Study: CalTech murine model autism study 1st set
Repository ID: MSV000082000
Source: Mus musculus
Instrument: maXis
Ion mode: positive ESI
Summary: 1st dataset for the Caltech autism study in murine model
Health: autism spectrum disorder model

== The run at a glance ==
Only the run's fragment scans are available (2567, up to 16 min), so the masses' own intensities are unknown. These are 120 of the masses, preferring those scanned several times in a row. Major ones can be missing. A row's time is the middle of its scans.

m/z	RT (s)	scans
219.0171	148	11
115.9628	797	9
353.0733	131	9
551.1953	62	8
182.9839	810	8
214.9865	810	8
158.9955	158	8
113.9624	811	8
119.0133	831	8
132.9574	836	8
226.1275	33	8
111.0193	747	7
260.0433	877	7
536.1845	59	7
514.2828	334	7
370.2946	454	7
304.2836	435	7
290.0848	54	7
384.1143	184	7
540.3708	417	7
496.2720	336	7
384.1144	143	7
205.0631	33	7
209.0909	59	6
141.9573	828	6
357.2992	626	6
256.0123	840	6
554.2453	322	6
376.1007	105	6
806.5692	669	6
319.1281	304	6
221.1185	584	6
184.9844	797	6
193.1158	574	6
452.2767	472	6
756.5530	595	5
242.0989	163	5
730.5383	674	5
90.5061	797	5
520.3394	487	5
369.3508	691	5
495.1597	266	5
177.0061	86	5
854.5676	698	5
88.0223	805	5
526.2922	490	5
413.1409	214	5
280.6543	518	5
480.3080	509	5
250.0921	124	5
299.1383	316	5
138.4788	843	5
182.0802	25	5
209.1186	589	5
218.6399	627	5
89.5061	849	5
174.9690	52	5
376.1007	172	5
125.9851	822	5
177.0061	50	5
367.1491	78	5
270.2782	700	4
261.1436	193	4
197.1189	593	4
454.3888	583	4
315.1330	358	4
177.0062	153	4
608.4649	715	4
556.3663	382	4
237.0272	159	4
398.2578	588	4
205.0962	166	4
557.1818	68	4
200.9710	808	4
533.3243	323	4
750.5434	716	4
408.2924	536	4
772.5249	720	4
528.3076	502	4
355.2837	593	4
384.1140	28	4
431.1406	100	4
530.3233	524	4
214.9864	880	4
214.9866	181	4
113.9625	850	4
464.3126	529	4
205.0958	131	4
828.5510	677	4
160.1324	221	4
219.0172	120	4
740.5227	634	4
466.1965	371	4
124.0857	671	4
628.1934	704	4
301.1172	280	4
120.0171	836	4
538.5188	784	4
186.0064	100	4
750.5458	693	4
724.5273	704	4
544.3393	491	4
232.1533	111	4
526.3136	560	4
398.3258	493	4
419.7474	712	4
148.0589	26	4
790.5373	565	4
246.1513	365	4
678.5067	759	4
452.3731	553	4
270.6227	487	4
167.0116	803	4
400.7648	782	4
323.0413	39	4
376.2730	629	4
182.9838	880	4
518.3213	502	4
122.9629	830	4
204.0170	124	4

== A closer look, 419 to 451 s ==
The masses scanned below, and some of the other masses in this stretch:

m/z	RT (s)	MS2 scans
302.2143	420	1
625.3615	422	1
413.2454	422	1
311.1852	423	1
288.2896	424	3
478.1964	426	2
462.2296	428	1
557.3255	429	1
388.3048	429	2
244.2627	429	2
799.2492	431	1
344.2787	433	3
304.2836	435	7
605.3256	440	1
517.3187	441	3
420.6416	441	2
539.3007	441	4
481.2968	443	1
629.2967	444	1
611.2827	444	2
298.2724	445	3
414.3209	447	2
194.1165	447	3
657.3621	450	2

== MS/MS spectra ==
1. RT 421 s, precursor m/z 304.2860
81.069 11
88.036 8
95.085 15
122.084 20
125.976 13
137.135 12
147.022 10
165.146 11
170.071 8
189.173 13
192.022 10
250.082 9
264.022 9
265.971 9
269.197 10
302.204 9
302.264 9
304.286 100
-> Small ions: 95.085 C7H11+, 81.069 C6H9+.

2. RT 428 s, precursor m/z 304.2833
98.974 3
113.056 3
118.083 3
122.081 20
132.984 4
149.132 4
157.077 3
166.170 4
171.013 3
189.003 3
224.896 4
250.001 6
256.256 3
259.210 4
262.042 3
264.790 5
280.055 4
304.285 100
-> Ion formula probably C17H38NO3+. A better scan would help confirm this.

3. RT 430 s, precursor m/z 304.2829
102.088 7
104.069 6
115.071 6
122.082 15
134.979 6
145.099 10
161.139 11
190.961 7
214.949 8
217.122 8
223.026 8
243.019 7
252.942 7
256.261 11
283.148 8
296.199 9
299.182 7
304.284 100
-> Ion formula probably C17H38NO3+. A better scan would help confirm this.

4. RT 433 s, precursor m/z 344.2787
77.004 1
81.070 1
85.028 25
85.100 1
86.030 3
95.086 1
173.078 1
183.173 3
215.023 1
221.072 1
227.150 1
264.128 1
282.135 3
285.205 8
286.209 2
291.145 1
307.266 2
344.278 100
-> Ion formula C19H38NO4+; adduct and structure open. Class: Fatty Acyls.
Assigned peaks:
81.070 C6H9+
85.028 C4H5O2+
95.086 C7H11+
183.173 C12H23O+
285.205 C16H29O4+ (loss of C3H9N)
344.278 C19H38NO4+ (precursor)

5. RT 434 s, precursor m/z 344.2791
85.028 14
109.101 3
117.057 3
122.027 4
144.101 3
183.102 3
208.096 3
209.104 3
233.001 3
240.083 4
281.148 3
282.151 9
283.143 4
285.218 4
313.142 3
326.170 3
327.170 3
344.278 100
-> Ion formula probably C19H38NO4+.

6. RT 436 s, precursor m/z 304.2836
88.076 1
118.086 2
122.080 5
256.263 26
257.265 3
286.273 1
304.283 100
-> [M+H]+ of C17H37NO3; a weak lead is N,N-bis(2-hydroxyethyl)tridecan-1-amine oxide, CCCCCCCCCCCCC[N+]([O-])(CCO)CCO or something close to it. Class: Organonitrogen compounds.
Assigned peaks:
88.076 C4H10NO+
118.086 C5H12NO2+
122.080 C4H12NO3+
256.263 C16H34NO+ (loss of CH4O2)
286.273 C17H36NO2+ (loss of H2O)
304.283 C17H38NO3+ (precursor)
Possible structures for C17H37NO3 [M+H]+ (probability):
N,N-bis(2-hydroxyethyl)tridecan-1-amine oxide, CCCCCCCCCCCCC[N+]([O-])(CCO)CCO 40%
something else 60%

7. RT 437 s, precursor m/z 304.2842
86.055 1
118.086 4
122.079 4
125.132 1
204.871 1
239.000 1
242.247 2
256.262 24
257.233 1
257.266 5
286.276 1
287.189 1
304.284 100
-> Ion formula probably C17H38NO3+. A better scan would help confirm this.
Assigned peaks:
118.086 C5H12NO2+
242.247 C15H32NO+ (loss of C2H6O2)
256.262 C16H34NO+ (loss of CH4O2)
304.284 C17H38NO3+ (precursor)

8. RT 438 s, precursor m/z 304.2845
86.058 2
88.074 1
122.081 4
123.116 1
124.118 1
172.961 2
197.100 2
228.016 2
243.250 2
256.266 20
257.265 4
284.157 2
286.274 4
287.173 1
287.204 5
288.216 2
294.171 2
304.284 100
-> Ion formula probably C17H38NO3+. A better scan would help confirm this.

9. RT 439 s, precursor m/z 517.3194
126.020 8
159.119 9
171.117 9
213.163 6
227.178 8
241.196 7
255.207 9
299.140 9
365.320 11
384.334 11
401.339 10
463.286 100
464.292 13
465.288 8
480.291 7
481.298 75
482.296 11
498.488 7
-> C27H49O7S+; most likely C27H48O7S as [M+H]+. No structure assigned. Class: Steroids and steroid derivatives.
Assigned peaks:
159.119 C9H19S+
171.117 C13H15+
213.163 C16H21+
227.178 C17H23+
241.196 C15H29S+
365.320 C24H45S+
463.286 C27H43O4S+ (loss of 3 H2O)
481.298 C27H45O5S+ (loss of 2 H2O)

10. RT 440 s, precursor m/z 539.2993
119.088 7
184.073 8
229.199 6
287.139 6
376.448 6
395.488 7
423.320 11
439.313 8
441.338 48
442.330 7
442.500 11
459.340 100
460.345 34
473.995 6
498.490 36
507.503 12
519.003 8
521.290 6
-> Appears at about the same time as scan 9, and the two masses fit one molecule, C27H48O7S, as [M+H]+ there and [M+Na]+ here. So this ion is probably C27H48NaO7S+.

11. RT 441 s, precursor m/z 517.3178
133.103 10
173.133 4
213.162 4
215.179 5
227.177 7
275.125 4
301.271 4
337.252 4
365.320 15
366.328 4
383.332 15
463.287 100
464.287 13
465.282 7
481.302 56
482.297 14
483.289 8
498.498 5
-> C27H49O7S+; most likely C27H48O7S as [M+H]+. No structure assigned. Class: Steroids and steroid derivatives.
Assigned peaks:
133.103 C7H17S+
215.179 C16H23+
227.177 C17H23+
337.252 C21H37OS+
365.320 C24H45S+
383.332 C24H47OS+
463.287 C27H43O4S+ (loss of 3 H2O)
465.282 C23H45O7S+ (loss of C4H4)

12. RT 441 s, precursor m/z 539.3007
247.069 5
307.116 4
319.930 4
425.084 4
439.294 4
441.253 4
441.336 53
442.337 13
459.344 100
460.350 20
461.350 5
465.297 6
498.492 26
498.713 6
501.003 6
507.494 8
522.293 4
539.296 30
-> Comes out with scan 9, and together they fit one molecule, C27H48O7S, as [M+H]+ there and [M+Na]+ here. That would make the ion C27H48NaO7S+.

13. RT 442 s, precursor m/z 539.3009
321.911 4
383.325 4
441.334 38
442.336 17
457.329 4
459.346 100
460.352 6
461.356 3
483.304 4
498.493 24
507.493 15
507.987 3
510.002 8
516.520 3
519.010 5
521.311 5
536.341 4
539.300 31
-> Comes out with scan 9, and together they fit one molecule, C27H48O7S, as [M+H]+ there and [M+Na]+ here. So this ion is probably C27H48NaO7S+.

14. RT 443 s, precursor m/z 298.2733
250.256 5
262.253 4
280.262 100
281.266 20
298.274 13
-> A weak lead: SPB 18:2;O2, C18H35NO2, [M+H]+.
Assigned peaks:
262.253 C18H32N+ (loss of 2 H2O)
280.262 C18H34NO+ (loss of H2O)
298.274 C18H36NO2+ (precursor)

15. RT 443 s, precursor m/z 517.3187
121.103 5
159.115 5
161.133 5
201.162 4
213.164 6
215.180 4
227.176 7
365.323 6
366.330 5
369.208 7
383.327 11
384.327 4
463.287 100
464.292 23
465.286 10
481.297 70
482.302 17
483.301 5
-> Level 3: related to the [M+H]+ ion of 5beta-Cholestane-3alpha,7alpha,12alpha,26-tetrol, CC(CO)CCCC(C)C1CCC2C3C(O)CC4CC(O)CCC4(C)C3CC(O)C12C, with +O3S (+79.9568 Da). So [M+H]+ of C27H48O7S. The link is tentative.
Assigned peaks:
201.162 C15H21+
213.164 C16H21+
215.180 C13H27S+
365.323 C24H45S+
369.208 C20H33O4S+
463.287 C27H43O4S+ (loss of 3 H2O)
481.297 C27H45O5S+ (loss of 2 H2O)

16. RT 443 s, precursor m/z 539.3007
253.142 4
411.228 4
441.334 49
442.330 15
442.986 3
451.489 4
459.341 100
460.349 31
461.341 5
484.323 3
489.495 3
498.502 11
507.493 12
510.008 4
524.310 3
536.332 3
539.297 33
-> Comes out with scan 9, and together they fit one molecule, C27H48O7S, as [M+H]+ there and [M+Na]+ here. The ion is then C27H48NaO7S+.
Assigned peaks:
441.334 C27H46NaO3+ (loss of H2O4S)
459.341 C27H48NaO4+ (loss of SO3)
539.297 C27H48NaO7S+ (precursor)

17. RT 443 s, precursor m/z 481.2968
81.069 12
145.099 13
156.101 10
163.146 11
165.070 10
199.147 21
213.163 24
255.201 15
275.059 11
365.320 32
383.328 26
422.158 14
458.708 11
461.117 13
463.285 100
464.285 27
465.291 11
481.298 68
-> Appears at about the same time as scan 9, and together they fit one molecule, C27H48O7S, as [M+H]+ there and [M+H-2H2O]+ here. The ion is then C27H45O5S+.
Assigned peaks:
81.069 C6H9+
145.099 C11H13+
163.146 C12H19+
199.147 C15H19+
213.163 C16H21+
365.320 C24H45S+
383.328 C27H43O+ (loss of H2O4S)
463.285 C27H43O4S+ (loss of H2O)
481.298 C27H45O5S+ (precursor)

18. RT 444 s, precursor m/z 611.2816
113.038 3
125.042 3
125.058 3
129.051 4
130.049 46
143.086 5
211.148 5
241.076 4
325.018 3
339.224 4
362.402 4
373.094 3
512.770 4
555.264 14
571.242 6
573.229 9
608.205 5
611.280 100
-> Small ions: 143.086 C11H11+, 130.049 C5H8NO3+, 113.038 C9H5+.

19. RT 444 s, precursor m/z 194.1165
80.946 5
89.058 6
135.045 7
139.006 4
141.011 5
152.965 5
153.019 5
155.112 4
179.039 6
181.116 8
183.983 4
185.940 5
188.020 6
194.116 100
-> Ion formula probably C11H16NO2+. A better scan would help confirm this.

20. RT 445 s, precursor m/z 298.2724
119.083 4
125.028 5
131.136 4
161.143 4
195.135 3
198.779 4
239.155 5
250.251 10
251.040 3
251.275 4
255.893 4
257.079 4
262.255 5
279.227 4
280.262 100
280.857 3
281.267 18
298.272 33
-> C18H36NO2+; most likely C18H35NO2 as [M+H]+. No structure assigned.
Assigned peaks:
250.251 C17H32N+ (loss of CH4O2)
280.262 C18H34NO+ (loss of H2O)
298.272 C18H36NO2+ (precursor)

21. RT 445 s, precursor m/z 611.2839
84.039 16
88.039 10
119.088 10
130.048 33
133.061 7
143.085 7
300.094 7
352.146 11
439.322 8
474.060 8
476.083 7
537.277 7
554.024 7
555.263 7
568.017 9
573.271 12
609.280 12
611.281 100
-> Small ions: 143.085 C11H11+, 88.039 C3H6NO2+.

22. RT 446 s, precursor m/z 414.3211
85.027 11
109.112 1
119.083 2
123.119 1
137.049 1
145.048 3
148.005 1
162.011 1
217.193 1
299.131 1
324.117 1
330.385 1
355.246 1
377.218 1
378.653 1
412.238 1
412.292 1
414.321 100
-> Level 3: CAR 16:1;O | C23H43NO5 | [M+H]+.
Assigned peaks:
85.027 C4H5O2+
145.048 C6H9O4+
217.193 C16H25+
355.246 C20H35O5+ (loss of C3H9N)
414.321 C23H44NO5+ (precursor)

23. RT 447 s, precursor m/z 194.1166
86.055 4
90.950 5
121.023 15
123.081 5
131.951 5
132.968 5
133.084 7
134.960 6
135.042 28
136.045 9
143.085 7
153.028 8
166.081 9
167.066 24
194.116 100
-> Ion formula probably C11H16NO2+.

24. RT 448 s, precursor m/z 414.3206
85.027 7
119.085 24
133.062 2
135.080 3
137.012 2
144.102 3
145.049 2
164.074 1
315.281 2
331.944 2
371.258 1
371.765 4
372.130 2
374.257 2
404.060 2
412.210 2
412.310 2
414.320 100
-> Ion formula probably C23H44NO5+. A better scan would help confirm this.
Assigned peaks:
85.027 C4H5O2+
119.085 C9H11+
135.080 C9H11O+
144.102 C7H14NO2+
145.049 C6H9O4+
414.320 C23H44NO5+ (precursor)

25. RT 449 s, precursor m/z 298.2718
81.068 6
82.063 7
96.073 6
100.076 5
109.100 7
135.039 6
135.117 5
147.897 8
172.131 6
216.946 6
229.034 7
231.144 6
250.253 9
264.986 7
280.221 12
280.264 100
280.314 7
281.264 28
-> C18H36NO2+; most likely C18H35NO2 as [M+H]+. No structure assigned.
Assigned peaks:
81.068 C6H9+
100.076 C5H10NO+
109.100 C8H13+
135.117 C10H15+
250.253 C17H32N+ (loss of CH4O2)
280.264 C18H34NO+ (loss of H2O)

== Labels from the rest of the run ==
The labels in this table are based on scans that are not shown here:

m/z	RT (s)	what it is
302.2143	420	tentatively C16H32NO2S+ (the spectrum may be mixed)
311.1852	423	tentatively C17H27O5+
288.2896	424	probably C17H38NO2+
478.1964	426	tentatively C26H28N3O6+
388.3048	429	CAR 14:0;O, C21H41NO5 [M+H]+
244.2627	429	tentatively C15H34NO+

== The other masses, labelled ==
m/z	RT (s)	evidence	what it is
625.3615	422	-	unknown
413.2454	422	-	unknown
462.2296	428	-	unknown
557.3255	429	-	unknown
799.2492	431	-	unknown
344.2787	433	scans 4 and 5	C19H38NO4+
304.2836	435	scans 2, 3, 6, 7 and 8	tentatively N,N-bis(2-hydroxyethyl)tridecan-1-amine oxide or an isomer, C17H37NO3 [M+H]+, usually a lab contaminant
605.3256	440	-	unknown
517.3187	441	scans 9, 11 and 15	probably C27H48O7S [M+H]+
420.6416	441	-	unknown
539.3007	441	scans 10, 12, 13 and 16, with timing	probably [M+Na]+ of the molecule that gives 517.3187 (C27H48O7S)
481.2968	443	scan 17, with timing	probably [M+H-2H2O]+ of the molecule that gives 517.3187 (C27H48O7S)
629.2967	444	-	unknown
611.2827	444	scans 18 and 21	unknown
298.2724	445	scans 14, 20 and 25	tentatively SPB 18:2;O2, C18H35NO2 [M+H]+
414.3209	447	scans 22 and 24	CAR 16:1;O, C23H43NO5 [M+H]+
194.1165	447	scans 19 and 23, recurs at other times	tentatively C11H16NO2+ (perhaps background, or a peak's tail)
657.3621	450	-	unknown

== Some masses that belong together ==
- At 441 s, 3 masses probably come from one molecule, C27H48O7S: 517.3187 [M+H]+, 539.3007 [M+Na]+ and 481.2968 [M+H-2H2O]+.